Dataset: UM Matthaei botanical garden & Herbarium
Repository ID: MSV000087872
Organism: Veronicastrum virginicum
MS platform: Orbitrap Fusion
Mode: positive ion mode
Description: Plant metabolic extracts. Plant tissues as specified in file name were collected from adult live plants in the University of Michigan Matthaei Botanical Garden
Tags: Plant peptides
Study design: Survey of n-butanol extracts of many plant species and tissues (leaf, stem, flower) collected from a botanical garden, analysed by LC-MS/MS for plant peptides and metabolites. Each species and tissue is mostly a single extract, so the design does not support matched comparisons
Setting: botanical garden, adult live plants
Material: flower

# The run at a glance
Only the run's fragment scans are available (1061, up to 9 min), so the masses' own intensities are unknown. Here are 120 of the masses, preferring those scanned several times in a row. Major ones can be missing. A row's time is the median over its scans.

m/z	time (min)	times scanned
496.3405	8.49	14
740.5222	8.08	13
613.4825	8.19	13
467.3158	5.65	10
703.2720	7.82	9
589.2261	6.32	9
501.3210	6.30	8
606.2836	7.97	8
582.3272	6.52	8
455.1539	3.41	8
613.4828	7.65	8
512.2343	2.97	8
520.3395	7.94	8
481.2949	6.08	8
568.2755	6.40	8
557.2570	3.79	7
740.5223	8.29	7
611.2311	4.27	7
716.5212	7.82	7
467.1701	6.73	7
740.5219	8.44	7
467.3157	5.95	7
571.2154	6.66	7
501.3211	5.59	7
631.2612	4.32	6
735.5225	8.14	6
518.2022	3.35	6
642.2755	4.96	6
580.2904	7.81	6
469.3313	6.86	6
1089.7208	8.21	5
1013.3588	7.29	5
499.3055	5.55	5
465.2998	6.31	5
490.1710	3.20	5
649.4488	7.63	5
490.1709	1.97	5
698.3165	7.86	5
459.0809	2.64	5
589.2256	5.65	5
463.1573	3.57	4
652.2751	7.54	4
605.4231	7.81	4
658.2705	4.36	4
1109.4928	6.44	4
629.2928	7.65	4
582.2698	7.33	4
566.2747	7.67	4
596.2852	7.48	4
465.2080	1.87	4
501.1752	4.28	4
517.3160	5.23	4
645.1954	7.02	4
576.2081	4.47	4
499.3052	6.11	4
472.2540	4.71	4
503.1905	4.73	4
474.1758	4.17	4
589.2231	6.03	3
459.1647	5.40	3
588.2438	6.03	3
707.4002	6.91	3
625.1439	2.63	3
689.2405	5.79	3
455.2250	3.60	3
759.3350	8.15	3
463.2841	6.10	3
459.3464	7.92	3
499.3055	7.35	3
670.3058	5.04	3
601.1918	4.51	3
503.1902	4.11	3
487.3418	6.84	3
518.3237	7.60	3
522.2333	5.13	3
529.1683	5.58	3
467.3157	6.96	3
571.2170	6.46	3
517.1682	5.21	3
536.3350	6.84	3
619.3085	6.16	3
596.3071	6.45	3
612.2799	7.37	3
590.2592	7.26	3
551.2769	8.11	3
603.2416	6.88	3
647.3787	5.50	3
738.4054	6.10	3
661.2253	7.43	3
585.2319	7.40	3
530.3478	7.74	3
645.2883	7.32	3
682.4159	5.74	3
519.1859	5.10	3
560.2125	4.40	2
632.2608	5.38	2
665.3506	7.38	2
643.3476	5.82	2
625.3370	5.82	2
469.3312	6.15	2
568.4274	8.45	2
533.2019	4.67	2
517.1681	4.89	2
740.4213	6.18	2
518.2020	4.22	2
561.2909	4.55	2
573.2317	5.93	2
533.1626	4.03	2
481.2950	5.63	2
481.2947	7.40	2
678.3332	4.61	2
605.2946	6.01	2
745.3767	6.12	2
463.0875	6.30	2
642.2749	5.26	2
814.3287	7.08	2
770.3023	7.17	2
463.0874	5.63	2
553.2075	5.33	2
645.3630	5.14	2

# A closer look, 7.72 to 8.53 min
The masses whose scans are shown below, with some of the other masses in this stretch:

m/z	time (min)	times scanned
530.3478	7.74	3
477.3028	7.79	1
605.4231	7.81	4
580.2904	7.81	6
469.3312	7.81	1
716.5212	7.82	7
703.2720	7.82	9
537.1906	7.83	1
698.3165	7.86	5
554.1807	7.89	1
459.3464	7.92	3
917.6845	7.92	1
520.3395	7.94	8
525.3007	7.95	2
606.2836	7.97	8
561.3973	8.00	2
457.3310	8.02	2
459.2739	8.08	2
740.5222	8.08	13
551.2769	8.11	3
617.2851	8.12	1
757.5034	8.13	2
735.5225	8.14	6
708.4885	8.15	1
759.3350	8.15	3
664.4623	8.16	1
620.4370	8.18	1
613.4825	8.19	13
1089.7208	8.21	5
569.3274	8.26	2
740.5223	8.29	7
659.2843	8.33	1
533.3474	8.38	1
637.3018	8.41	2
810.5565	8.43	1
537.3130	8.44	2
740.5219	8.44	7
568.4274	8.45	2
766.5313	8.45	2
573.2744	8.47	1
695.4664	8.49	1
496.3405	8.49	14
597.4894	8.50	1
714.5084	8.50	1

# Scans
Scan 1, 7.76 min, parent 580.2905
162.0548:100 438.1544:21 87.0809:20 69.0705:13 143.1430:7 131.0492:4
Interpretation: Tentative formulas, best first: C33H42NO8+ 0.61. The first would be C33H41NO8 as [M+H]+. Assuming C33H42NO8+: peaks explained: 438.1544 C24H24NO7+, 162.0548 C9H8NO2+, 143.1430 C9H19O+, 87.0809 C5H11O+, 69.0705 C5H9+. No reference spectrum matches.

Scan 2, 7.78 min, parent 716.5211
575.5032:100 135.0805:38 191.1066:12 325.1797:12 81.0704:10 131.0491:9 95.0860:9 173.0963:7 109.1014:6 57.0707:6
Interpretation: Fragments are those of a phosphatidylethanolamine. Mass fits PE 34:2, C39H74NO8P, as [M+H]+. Sum composition; the individual chains are not resolved.
Assigned peaks:
- 57.0707 C4H9+
- 81.0704 C6H9+
- 95.0860 C7H11+
- 109.1014 C8H13+
- 135.0805 C9H11O+
- 173.0963 C12H13O+
- 191.1066 C12H15O2+
- 575.5032 C37H67O4+

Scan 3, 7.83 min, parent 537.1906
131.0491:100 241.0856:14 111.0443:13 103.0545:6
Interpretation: Tentative composition C33H29O7+.
Assigned peaks:
- 103.0545 C8H7+
- 111.0443 C6H7O2+
- 241.0856 C15H13O3+
Candidates for C33H28O7 [M+H]+, with the chance of each:
- C=CC(=O)OCCc1ccc(C(=O)Oc2ccc3cc(-c4ccc(OCOC(=O)C(=C)C)cc4)ccc3c2)cc1, p=26%
- C=CC(=O)OCOc1ccc(-c2ccc3cc(OC(=O)c4ccc(CCOC(=O)C(=C)C)cc4)ccc3c2)cc1, p=6%
- other, p=68%

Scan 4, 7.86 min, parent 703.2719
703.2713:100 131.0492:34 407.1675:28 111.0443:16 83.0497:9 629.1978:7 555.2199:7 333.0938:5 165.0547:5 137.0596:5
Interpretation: Fragments with one fitting formula: 111.0443 C6H7O2+, 83.0497 C5H7O+. Tentative formulas, best first: C34H43N2O14+ 0.44. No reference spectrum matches.

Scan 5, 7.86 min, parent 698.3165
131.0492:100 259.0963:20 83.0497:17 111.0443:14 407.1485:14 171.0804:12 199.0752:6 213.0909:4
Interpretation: Tentative composition C37H48NO12+.
Assigned peaks:
- 83.0497 C5H7O+
- 111.0443 C6H7O2+
- 171.0804 C12H11O+
- 199.0752 C13H11O2+
- 213.0909 C14H13O2+
- 259.0963 C15H15O4+
- 407.1485 C24H23O6+

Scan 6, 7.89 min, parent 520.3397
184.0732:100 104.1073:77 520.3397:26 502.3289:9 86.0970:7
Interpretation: Lipid: LPC 18:2 (C26H50NO7P, [M+H]+). The chain is known only by its carbons and double bonds.
Assigned peaks:
- 86.0970 C5H12N+
- 104.1073 C5H14NO+
- 184.0732 C5H15NO4P+
- 502.3289 C26H49NO6P+ (loss of H2O)
- 520.3397 precursor

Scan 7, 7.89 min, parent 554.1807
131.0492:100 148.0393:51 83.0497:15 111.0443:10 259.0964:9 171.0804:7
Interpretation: Tentative formulas, best first: C32H28NO8+ 0.60. Assuming C32H28NO8+: assigned ions: 259.0964 C15H15O4+, 171.0804 C12H11O+, 148.0393 C8H6NO2+, 111.0443 C6H7O2+, 83.0497 C5H7O+. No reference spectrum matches.

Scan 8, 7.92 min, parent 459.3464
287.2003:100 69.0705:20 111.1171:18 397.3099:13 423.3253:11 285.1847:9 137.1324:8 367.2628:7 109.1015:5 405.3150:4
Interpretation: The ion is C29H47O4+. Class: Steroids and steroid derivatives.
Assigned peaks:
- 69.0705 C5H9+
- 109.1015 C8H13+
- 111.1171 C8H15+
- 137.1324 C10H17+
- 285.1847 C19H25O2+
- 287.2003 C19H27O2+
- 397.3099 C27H41O2+ (loss of C2H6O2)
- 405.3150 C29H41O+ (loss of 3 H2O)
- 423.3253 C29H43O2+ (loss of 2 H2O)

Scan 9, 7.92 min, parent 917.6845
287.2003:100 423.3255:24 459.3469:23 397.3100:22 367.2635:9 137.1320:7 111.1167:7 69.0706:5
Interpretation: Fragments with one fitting formula: 137.1320 C10H17+, 111.1167 C8H15+, 69.0706 C5H9+. No confident formula. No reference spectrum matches.

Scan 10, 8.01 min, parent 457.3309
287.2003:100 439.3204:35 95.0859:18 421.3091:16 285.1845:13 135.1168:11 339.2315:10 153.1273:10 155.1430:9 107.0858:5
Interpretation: The ion is C29H45O4+. Class: Steroids and steroid derivatives.
Assigned peaks:
- 95.0859 C7H11+
- 107.0858 C8H11+
- 135.1168 C10H15+
- 153.1273 C10H17O+
- 155.1430 C10H19O+
- 285.1845 C19H25O2+
- 287.2003 C19H27O2+
- 339.2315 C23H31O2+
- 421.3091 C29H41O2+ (loss of 2 H2O)
- 439.3204 C29H43O3+ (loss of H2O)

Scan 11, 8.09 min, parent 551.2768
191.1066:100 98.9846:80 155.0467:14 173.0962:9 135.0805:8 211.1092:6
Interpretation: Likely formula C29H43O8P ([M+H]+, ion C29H44O8P+).
Assigned peaks:
- 98.9846 H4O4P+
- 135.0805 C9H11O+
- 155.0467 C4H12O4P+
- 173.0962 C12H13O+
- 191.1066 C12H15O2+
- 211.1092 C8H20O4P+
Candidates for C29H43O8P [M+H]+, with the chance of each:
- CCCCOP(=O)(OCCCC)OCC(O)COc1ccc(C(C)(C)c2ccc(OCC3CO3)cc2)cc1 (in silico), p=20%
- other, p=80%

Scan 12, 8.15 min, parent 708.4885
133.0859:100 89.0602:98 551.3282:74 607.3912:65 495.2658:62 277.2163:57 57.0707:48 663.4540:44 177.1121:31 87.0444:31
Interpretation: The ion is C36H70NO12+. Class: Benzene and substituted derivatives.
Assigned peaks:
- 57.0707 C4H9+
- 87.0444 C4H7O2+
- 89.0602 C4H9O2+
- 133.0859 C6H13O3+
- 177.1121 C8H17O4+
- 277.2163 C18H29O2+

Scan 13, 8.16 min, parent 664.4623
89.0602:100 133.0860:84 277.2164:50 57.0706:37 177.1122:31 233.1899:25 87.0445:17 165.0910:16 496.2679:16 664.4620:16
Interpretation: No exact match. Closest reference: Nonoxynol-9, CCCCCCCCCc1ccc(OCCOCCOCCOCCOCCOCCOCCOCCOCCO)cc1 ([M+NH4]+ 634.4525), shifted by +30.0106 (+CH2O). (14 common, 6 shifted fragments) Formula C34H62O11, [M+NH4]+. The link is tentative.
Assigned peaks:
- 57.0706 C4H9+
- 87.0445 C4H7O2+
- 89.0602 C4H9O2+
- 133.0860 C6H13O3+
- 165.0910 C10H13O2+
- 177.1122 C8H17O4+
- 277.2164 C18H29O2+
- 664.4620 precursor

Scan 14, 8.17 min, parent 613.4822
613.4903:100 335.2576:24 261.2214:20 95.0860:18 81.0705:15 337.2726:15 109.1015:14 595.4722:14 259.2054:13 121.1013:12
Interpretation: Ion C39H65O5+; neutral C39H64O5, RDBE 8; structure open.
Assigned peaks:
- 81.0705 C6H9+
- 95.0860 C7H11+
- 109.1015 C8H13+
- 121.1013 C9H13+
- 259.2054 C18H27O+
- 261.2214 C18H29O+
- 335.2576 C21H35O3+
- 595.4722 C39H63O4+ (loss of H2O)
- 613.4903 precursor

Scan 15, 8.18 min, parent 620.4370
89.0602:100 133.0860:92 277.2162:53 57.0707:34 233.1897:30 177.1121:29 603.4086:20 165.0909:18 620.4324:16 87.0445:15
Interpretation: Level 3: related to the [M+NH4]+ ion of Nonoxynol-9, CCCCCCCCCc1ccc(OCCOCCOCCOCCOCCOCCOCCOCCOCCO)cc1, with -CH2 (-14.0157 Da). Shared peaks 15, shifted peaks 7. Formula C32H58O10, [M+NH4]+. Likely change: one CH2 fewer (demethylated form or lower homolog). The formula is firmer than the structure.
Assigned peaks:
- 57.0707 C4H9+
- 87.0445 C4H7O2+
- 89.0602 C4H9O2+
- 133.0860 C6H13O3+
- 165.0909 C10H13O2+
- 177.1121 C8H17O4+
- 233.1897 C16H25O+
- 277.2162 C18H29O2+
- 603.4086 C32H59O10+ (loss of NH3)
- 620.4324 precursor

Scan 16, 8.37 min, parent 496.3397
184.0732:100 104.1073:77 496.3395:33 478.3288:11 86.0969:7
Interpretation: Lipid: LPC 16:0 (C24H50NO7P, [M+H]+).
Assigned peaks:
- 86.0969 C5H12N+
- 104.1073 C5H14NO+
- 184.0732 C5H15NO4P+
- 478.3288 C24H49NO6P+ (loss of H2O)
- 496.3395 precursor

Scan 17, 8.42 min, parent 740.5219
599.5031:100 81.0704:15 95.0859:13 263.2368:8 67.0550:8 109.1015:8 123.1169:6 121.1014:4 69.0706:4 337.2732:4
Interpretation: [M+H]+ of PE 36:4, C41H74NO8P (rule-based lipid annotation).
Assigned peaks:
- 67.0550 C5H7+
- 69.0706 C5H9+
- 81.0704 C6H9+
- 95.0859 C7H11+
- 109.1015 C8H13+
- 121.1014 C9H13+
- 123.1169 C9H15+
- 263.2368 C18H31O+
- 337.2732 C21H37O3+
- 599.5031 C39H67O4+

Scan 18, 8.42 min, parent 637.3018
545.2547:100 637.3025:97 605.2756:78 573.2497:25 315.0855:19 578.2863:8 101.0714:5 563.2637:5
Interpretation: Likely formula C37H40N4O6 ([M+H]+, ion C37H41N4O6+). Class: Tetrapyrroles and derivatives.
Assigned peaks:
- 101.0714 C4H9N2O+
- 545.2547 C34H33N4O3+ (loss of C3H8O3)
- 563.2637 C34H35N4O4+ (loss of C3H6O2)
- 573.2497 C35H33N4O4+
- 605.2756 C36H37N4O5+ (loss of CH4O)
- 637.3025 precursor
Candidates for C37H40N4O6 [M+H]+, with the chance of each:
- C=Cc1c(C)c2cc3nc(c(CC(=O)OC)c4nc(cc5[nH]c(cc1[nH]2)c(C)c5CC)C(C)=C4C(=O)OC)C(=CCC(=O)OC)C3C, p=19%
- C=Cc1c(C)c2cc3nc(c(CCC(=O)OC)c4nc(cc5[nH]c(cc1[nH]2)c(C)c5CC)C(C)=C4C(=O)OC)C(CCC(=O)O)=C3C, p=3%
- other, p=78%

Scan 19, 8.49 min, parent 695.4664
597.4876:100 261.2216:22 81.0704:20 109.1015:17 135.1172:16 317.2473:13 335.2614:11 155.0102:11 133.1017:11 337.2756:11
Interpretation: Likely formula C39H67O8P ([M+H]+, ion C39H68O8P+). Class: Glycerophospholipids.
Assigned peaks:
- 81.0704 C6H9+
- 109.1015 C8H13+
- 133.1017 C10H13+
- 135.1172 C10H15+
- 155.0102 C3H8O5P+
- 261.2216 C18H29O+
- 317.2473 C21H33O2+
- 337.2756 C21H37O3+
- 597.4876 C39H65O4+ (loss of H3PO4)

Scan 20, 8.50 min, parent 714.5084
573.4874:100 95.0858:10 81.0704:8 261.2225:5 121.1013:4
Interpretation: [M+H]+ of PE 34:3, C39H72NO8P (rule-based lipid annotation).
Assigned peaks:
- 81.0704 C6H9+
- 95.0858 C7H11+
- 121.1013 C9H13+
- 261.2225 C18H29O+
- 573.4874 C37H65O4+

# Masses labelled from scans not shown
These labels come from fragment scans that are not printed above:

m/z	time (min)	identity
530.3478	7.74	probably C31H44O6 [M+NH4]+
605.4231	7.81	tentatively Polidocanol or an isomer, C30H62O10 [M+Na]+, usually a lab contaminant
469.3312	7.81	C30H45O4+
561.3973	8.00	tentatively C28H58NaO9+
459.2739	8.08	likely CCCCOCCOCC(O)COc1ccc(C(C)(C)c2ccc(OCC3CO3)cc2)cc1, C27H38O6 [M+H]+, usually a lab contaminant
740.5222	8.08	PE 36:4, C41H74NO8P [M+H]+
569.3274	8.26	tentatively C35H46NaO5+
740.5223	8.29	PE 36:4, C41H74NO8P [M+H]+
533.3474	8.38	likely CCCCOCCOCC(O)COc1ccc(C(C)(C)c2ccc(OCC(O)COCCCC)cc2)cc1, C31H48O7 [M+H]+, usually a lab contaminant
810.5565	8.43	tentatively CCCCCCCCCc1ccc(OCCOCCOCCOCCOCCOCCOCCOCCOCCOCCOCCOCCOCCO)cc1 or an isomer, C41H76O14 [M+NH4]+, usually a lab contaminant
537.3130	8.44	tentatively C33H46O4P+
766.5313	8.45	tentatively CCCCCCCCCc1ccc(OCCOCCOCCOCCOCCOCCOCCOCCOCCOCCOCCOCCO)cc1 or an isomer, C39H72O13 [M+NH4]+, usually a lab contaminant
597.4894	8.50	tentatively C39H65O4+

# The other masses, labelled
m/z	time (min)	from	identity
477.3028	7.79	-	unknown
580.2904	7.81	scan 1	unknown
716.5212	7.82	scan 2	PE 34:2, C39H74NO8P [M+H]+
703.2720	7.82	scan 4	unknown
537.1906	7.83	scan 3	tentatively C33H29O7+
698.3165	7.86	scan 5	tentatively C37H48NO12+
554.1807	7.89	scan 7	unknown
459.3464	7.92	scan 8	C29H47O4+
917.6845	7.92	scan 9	unknown
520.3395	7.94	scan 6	LPC 18:2, C26H50NO7P [M+H]+
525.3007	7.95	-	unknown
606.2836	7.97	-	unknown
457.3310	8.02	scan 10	C29H45O4+
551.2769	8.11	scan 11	probably C29H43O8P [M+H]+
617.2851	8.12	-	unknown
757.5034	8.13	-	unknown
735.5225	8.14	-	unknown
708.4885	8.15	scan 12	C36H70NO12+
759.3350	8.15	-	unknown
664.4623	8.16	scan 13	probably C34H62O11 [M+NH4]+
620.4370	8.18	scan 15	probably C32H58O10 [M+NH4]+
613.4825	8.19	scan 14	C39H65O5+
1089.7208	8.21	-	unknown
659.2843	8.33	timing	probably [M+Na]+ of the molecule that gives 637.3018 (C37H40N4O6)
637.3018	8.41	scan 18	probably C37H40N4O6 [M+H]+
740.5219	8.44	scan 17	PE 36:4, C41H74NO8P [M+H]+
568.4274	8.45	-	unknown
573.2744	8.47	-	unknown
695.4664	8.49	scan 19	probably C39H67O8P [M+H]+
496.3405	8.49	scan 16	LPC 16:0, C24H50NO7P [M+H]+
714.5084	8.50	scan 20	PE 34:3, C39H72NO8P [M+H]+

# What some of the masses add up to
- At 8.41 min, 2 masses probably come from one molecule, C37H40N4O6: 637.3018 [M+H]+ and 659.2843 [M+Na]+.